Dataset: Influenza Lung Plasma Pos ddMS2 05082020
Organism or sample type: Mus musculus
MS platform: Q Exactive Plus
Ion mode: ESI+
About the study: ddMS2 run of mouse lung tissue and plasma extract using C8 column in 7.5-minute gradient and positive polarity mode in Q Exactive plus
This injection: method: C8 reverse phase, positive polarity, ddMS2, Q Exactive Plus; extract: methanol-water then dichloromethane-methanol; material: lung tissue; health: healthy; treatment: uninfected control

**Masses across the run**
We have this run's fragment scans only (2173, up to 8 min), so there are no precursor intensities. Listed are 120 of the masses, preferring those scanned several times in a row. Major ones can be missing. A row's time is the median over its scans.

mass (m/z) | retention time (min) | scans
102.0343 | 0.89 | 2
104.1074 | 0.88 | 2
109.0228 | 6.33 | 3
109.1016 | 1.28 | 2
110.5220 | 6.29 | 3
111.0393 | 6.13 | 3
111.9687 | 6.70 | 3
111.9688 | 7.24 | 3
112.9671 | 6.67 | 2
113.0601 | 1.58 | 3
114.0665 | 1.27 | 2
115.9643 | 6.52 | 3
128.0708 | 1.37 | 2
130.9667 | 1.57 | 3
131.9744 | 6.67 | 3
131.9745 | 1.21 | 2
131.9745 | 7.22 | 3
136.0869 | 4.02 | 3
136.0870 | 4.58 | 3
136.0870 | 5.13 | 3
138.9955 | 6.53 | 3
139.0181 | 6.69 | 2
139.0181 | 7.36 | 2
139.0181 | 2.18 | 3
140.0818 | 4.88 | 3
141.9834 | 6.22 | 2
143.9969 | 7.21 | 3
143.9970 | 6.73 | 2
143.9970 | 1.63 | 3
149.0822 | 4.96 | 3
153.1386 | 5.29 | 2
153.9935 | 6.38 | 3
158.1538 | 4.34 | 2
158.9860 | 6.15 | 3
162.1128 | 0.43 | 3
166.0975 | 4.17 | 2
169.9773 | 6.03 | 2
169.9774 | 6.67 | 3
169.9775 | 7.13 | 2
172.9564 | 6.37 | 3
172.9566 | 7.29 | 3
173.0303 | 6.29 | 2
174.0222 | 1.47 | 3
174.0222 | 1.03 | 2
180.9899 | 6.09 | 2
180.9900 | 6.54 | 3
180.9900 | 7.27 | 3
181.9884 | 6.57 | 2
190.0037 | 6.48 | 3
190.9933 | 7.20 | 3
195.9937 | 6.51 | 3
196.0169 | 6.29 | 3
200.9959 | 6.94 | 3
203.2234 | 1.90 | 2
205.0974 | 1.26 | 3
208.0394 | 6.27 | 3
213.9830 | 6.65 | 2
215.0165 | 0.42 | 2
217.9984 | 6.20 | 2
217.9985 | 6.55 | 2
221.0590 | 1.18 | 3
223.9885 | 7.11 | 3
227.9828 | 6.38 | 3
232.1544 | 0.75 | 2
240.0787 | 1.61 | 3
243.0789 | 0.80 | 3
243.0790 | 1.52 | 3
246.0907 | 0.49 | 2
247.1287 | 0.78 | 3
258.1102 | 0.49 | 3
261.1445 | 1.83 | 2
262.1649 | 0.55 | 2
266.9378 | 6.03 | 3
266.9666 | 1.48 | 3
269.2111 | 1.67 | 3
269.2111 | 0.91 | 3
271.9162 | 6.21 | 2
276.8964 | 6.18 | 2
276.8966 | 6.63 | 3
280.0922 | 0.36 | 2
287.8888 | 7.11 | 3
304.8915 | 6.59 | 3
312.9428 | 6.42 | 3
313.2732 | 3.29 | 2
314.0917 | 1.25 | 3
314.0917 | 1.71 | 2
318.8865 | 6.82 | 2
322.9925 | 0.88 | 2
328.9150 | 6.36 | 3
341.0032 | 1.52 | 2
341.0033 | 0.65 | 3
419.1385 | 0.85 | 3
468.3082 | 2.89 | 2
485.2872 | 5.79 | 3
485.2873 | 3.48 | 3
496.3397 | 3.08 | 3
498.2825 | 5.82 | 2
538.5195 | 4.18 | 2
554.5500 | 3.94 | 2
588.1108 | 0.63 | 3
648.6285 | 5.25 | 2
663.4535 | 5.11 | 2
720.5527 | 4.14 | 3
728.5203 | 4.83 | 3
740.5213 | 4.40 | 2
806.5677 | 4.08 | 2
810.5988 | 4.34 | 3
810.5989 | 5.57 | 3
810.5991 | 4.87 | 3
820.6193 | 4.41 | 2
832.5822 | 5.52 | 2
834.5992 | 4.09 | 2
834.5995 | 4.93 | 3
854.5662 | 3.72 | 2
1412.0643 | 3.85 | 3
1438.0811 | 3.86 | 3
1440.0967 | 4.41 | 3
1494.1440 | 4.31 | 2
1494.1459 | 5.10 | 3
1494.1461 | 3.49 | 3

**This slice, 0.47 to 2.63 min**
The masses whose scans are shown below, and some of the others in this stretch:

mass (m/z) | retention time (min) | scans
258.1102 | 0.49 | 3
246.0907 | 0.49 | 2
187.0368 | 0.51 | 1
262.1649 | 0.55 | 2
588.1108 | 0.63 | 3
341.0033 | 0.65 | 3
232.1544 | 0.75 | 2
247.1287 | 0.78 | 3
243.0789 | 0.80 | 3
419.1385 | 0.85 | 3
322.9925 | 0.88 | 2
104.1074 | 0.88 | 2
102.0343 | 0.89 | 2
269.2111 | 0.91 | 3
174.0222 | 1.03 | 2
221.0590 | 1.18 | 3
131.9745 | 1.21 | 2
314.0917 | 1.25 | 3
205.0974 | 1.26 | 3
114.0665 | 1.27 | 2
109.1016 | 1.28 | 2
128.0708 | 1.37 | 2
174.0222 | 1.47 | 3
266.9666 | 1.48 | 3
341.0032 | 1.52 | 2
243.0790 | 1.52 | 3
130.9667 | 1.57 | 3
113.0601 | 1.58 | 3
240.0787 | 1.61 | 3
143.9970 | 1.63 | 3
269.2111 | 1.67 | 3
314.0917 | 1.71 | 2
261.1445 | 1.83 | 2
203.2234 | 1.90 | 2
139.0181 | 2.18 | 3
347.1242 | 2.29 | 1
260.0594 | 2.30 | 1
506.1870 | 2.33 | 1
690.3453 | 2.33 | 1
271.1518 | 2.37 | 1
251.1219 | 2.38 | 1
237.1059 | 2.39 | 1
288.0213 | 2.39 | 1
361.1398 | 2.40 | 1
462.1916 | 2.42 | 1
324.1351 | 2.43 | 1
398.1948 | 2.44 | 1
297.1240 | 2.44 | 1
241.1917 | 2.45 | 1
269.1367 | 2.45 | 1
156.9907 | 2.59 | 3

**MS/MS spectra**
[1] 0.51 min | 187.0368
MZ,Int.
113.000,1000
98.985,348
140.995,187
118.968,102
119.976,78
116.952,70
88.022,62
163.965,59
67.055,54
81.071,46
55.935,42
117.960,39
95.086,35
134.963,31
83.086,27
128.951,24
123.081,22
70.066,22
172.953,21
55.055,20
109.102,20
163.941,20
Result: Composition C9H8NaO3+; not identified further. This ion alone may not settle the call.

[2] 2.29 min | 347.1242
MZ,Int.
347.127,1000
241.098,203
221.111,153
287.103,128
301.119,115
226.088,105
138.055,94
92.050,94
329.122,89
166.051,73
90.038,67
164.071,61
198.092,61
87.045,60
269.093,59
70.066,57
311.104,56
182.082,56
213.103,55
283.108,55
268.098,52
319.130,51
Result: Tentative composition C17H19N2O6+. This scan alone may not settle the call.

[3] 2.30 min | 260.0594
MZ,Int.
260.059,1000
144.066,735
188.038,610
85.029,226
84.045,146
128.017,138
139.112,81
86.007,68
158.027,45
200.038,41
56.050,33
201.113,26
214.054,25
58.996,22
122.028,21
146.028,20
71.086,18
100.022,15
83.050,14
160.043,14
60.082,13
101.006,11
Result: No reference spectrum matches. Ranked ion formulas (unconfirmed): C10H14NO5S+, score 0.58. The first would be C10H13NO5S as [M+H]+. Under C10H14NO5S+: peaks explained: 188.038 C7H10NO3S+, 144.066 C6H10NO3+, 85.029 C4H5O2+. Mass differences fit C5H8O4 to 128.017.

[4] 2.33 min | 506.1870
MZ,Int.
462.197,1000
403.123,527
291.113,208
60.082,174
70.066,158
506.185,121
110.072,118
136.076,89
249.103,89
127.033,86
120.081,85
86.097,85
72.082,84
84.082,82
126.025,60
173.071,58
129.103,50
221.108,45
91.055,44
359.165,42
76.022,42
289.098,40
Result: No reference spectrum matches. Formula: undetermined. By mass alone: 120.081 C8H10N+, 110.072 C5H8N3+, 86.097 C5H12N+, 70.066 C4H8N+, 60.082 C3H10N+.

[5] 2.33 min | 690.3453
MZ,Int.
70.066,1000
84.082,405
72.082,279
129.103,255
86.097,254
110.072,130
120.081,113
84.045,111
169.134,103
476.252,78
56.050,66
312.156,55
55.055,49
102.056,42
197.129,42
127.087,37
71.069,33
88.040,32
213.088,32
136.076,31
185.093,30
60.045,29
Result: Ion C32H48N7O10+, likely [M+H]+ of C32H47N7O10; structure open. Class: Carboxylic acids and derivatives. This scan alone may not settle the call.
Candidates for C32H47N7O10 [M+H]+, with the chance of each:
- CC(C)C(N)C(=O)NC(CC(=O)O)C(=O)N1CCCC1C(=O)NC(C(=O)NC(CC(N)=O)C(=O)NC(Cc1ccccc1)C(=O)O)C(C)C (in silico) (14%)
- other (86%)

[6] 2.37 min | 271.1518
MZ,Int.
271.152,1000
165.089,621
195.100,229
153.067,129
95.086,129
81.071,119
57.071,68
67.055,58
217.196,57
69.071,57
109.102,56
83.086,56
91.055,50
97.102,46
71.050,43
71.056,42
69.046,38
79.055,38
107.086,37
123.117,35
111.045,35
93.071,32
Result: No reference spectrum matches. Ranked ion formulas (unconfirmed): C10H19N6O3+, score 0.08. By mass alone: 95.086 C7H11+, 81.071 C6H9+, 69.071 C5H9+, 67.055 C5H7+, 57.071 C4H9+.

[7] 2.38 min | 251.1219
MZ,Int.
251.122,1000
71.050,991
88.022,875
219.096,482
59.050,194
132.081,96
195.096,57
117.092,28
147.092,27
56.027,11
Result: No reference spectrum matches. Ranked ion formulas (unconfirmed): C13H19N2OS+, score 0.47. By mass alone: 132.081 C9H10N+, 71.050 C4H7O+, 59.050 C3H7O+.

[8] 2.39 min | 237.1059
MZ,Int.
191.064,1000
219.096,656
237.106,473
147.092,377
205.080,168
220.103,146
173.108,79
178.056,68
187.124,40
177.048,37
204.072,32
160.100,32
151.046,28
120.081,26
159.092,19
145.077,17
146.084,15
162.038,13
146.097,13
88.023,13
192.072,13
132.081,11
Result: Tentative composition C12H17N2OS+. This ion alone may not settle the call.

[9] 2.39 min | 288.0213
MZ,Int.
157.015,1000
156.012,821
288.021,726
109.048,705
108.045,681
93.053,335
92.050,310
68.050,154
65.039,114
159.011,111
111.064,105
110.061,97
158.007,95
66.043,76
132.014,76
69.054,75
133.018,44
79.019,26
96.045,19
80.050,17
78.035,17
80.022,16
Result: Tentative composition C10H11ClN3O3S+. This scan alone may not settle the call.

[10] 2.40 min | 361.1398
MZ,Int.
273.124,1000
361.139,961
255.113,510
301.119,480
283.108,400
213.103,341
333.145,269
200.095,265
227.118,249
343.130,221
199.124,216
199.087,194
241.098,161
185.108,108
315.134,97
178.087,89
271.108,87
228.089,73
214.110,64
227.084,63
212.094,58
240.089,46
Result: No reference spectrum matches. Ranked ion formulas (unconfirmed): C18H21N2O6+, score 0.90. The first would be C18H20N2O6 as [M+H]+. Under C18H21N2O6+: assigned ions: 301.119 C16H17N2O4+, 273.124 C15H17N2O3+, 255.113 C15H15N2O2+. Mass differences fit C6H10O5 to 199.087, C6H8O6 to 185.108.

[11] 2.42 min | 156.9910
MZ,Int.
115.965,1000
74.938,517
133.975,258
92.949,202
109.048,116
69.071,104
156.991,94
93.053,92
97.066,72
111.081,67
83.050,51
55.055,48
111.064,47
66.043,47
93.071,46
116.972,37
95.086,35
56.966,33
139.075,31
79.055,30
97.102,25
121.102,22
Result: Likely inorganic or metal-containing ion.

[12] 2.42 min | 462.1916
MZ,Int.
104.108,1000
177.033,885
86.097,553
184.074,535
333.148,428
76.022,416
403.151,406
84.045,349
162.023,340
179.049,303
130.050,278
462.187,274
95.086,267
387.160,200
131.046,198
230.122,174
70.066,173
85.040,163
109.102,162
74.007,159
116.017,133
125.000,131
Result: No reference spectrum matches. Ranked ion formulas (unconfirmed): C19H32N3O8S+, score 0.14. By mass alone: 130.050 C5H8NO3+, 104.108 C5H14NO+, 95.086 C7H11+, 86.097 C5H12N+, 84.045 C4H6NO+.

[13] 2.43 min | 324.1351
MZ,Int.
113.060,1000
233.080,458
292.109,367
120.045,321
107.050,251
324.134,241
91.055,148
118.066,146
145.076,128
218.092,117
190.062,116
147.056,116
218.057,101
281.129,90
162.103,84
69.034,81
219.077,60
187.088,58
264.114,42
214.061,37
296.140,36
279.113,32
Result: Composition C18H18N3O3+; not identified further. This scan alone may not settle the call.

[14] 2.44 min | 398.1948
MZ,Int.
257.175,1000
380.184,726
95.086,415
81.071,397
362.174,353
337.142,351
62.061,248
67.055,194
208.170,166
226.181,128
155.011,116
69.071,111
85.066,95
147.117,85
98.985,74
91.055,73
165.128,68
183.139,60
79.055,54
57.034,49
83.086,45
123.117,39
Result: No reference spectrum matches. Ranked ion formulas (unconfirmed): C21H29NNaO5+, score 0.17. By mass alone: 95.086 C7H11+, 81.071 C6H9+, 69.071 C5H9+, 67.055 C5H7+, 62.061 C2H8NO+.

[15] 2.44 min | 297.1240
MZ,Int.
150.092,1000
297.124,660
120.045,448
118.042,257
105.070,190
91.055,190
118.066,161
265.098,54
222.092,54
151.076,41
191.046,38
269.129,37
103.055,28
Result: Fragment formulas: 150.092 C9H12NO+, 120.045 C7H6NO+. Ion C17H17N2O3+, likely [M+H]+ of C17H16N2O3; structure open.

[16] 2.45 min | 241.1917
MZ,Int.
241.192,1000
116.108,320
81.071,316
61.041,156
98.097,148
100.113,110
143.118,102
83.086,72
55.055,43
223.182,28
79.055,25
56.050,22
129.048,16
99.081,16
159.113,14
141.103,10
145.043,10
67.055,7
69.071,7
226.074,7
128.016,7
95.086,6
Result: Assigned product ions: 116.108 C6H14NO+, 100.113 C6H14N+, 98.097 C6H12N+, 81.071 C6H9+. [M+H]+ of C13H24N2O2; best candidate, uncertain: 1-cyclohexyl-3-(4-hydroxycyclohexyl)urea, O=C(NC1CCCCC1)NC1CCC(O)CC1. Class: Organooxygen compounds.
Candidates for C13H24N2O2 [M+H]+, with the chance of each:
- 1-cyclohexyl-3-(4-hydroxycyclohexyl)urea, O=C(NC1CCCCC1)NC1CCC(O)CC1 (64%)
- other (36%)

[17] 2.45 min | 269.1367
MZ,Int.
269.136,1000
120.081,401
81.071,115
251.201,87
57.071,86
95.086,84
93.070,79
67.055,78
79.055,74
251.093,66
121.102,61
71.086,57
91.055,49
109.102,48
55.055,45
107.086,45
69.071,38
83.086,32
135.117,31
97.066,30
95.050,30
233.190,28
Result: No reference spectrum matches. Formula: undetermined. By mass alone: 120.081 C8H10N+, 95.086 C7H11+, 93.070 C7H9+, 81.071 C6H9+, 57.071 C4H9+.

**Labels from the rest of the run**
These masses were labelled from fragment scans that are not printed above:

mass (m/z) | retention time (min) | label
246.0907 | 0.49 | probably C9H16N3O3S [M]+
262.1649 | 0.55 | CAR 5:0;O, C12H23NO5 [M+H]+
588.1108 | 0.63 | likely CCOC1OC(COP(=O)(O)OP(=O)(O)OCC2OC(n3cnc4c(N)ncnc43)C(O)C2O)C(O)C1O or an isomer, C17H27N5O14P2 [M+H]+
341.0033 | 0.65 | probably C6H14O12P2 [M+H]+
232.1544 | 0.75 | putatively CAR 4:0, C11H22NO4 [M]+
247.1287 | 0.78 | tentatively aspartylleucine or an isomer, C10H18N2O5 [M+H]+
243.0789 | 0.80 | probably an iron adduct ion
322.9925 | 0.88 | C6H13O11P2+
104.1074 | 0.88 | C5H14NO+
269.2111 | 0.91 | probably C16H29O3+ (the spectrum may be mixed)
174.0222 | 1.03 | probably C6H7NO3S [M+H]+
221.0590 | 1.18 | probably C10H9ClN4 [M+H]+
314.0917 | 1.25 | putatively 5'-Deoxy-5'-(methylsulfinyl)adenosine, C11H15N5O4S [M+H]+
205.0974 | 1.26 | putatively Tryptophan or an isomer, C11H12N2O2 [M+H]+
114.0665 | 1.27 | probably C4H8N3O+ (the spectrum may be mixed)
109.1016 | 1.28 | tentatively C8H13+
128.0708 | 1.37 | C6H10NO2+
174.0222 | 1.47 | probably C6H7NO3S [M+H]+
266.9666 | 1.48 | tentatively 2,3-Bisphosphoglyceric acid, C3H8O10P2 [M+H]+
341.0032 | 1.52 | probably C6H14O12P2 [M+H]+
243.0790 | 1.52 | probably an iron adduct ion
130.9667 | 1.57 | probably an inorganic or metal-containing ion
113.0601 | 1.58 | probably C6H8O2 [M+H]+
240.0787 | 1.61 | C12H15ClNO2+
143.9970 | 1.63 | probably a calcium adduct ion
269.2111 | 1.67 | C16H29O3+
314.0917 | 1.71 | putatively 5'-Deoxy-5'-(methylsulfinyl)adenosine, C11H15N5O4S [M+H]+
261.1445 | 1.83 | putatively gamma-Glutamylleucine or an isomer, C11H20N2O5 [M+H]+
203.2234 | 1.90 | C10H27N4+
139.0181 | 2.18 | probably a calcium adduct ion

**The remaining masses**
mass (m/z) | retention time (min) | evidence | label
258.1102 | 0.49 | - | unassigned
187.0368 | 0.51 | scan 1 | probably C9H8NaO3+
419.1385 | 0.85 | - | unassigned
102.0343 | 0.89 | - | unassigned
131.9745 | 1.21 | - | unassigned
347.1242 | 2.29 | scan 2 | tentatively C17H19N2O6+
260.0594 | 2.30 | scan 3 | unassigned
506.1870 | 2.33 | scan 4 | unassigned
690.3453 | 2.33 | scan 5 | probably C32H47N7O10 [M+H]+
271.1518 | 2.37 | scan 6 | unassigned
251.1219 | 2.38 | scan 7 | unassigned
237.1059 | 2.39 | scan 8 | tentatively C12H17N2OS+
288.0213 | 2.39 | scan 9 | tentatively C10H11ClN3O3S+
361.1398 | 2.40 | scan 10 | unassigned
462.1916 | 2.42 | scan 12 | unassigned
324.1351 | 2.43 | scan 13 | probably C18H18N3O3+
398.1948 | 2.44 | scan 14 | unassigned
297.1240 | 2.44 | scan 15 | probably C17H16N2O3 [M+H]+
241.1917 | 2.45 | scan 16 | tentatively 1-cyclohexyl-3-(4-hydroxycyclohexyl)urea, C13H24N2O2 [M+H]+
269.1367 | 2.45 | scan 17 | unassigned
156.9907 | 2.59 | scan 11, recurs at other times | probably an inorganic or metal-containing ion (perhaps background, or a peak's tail)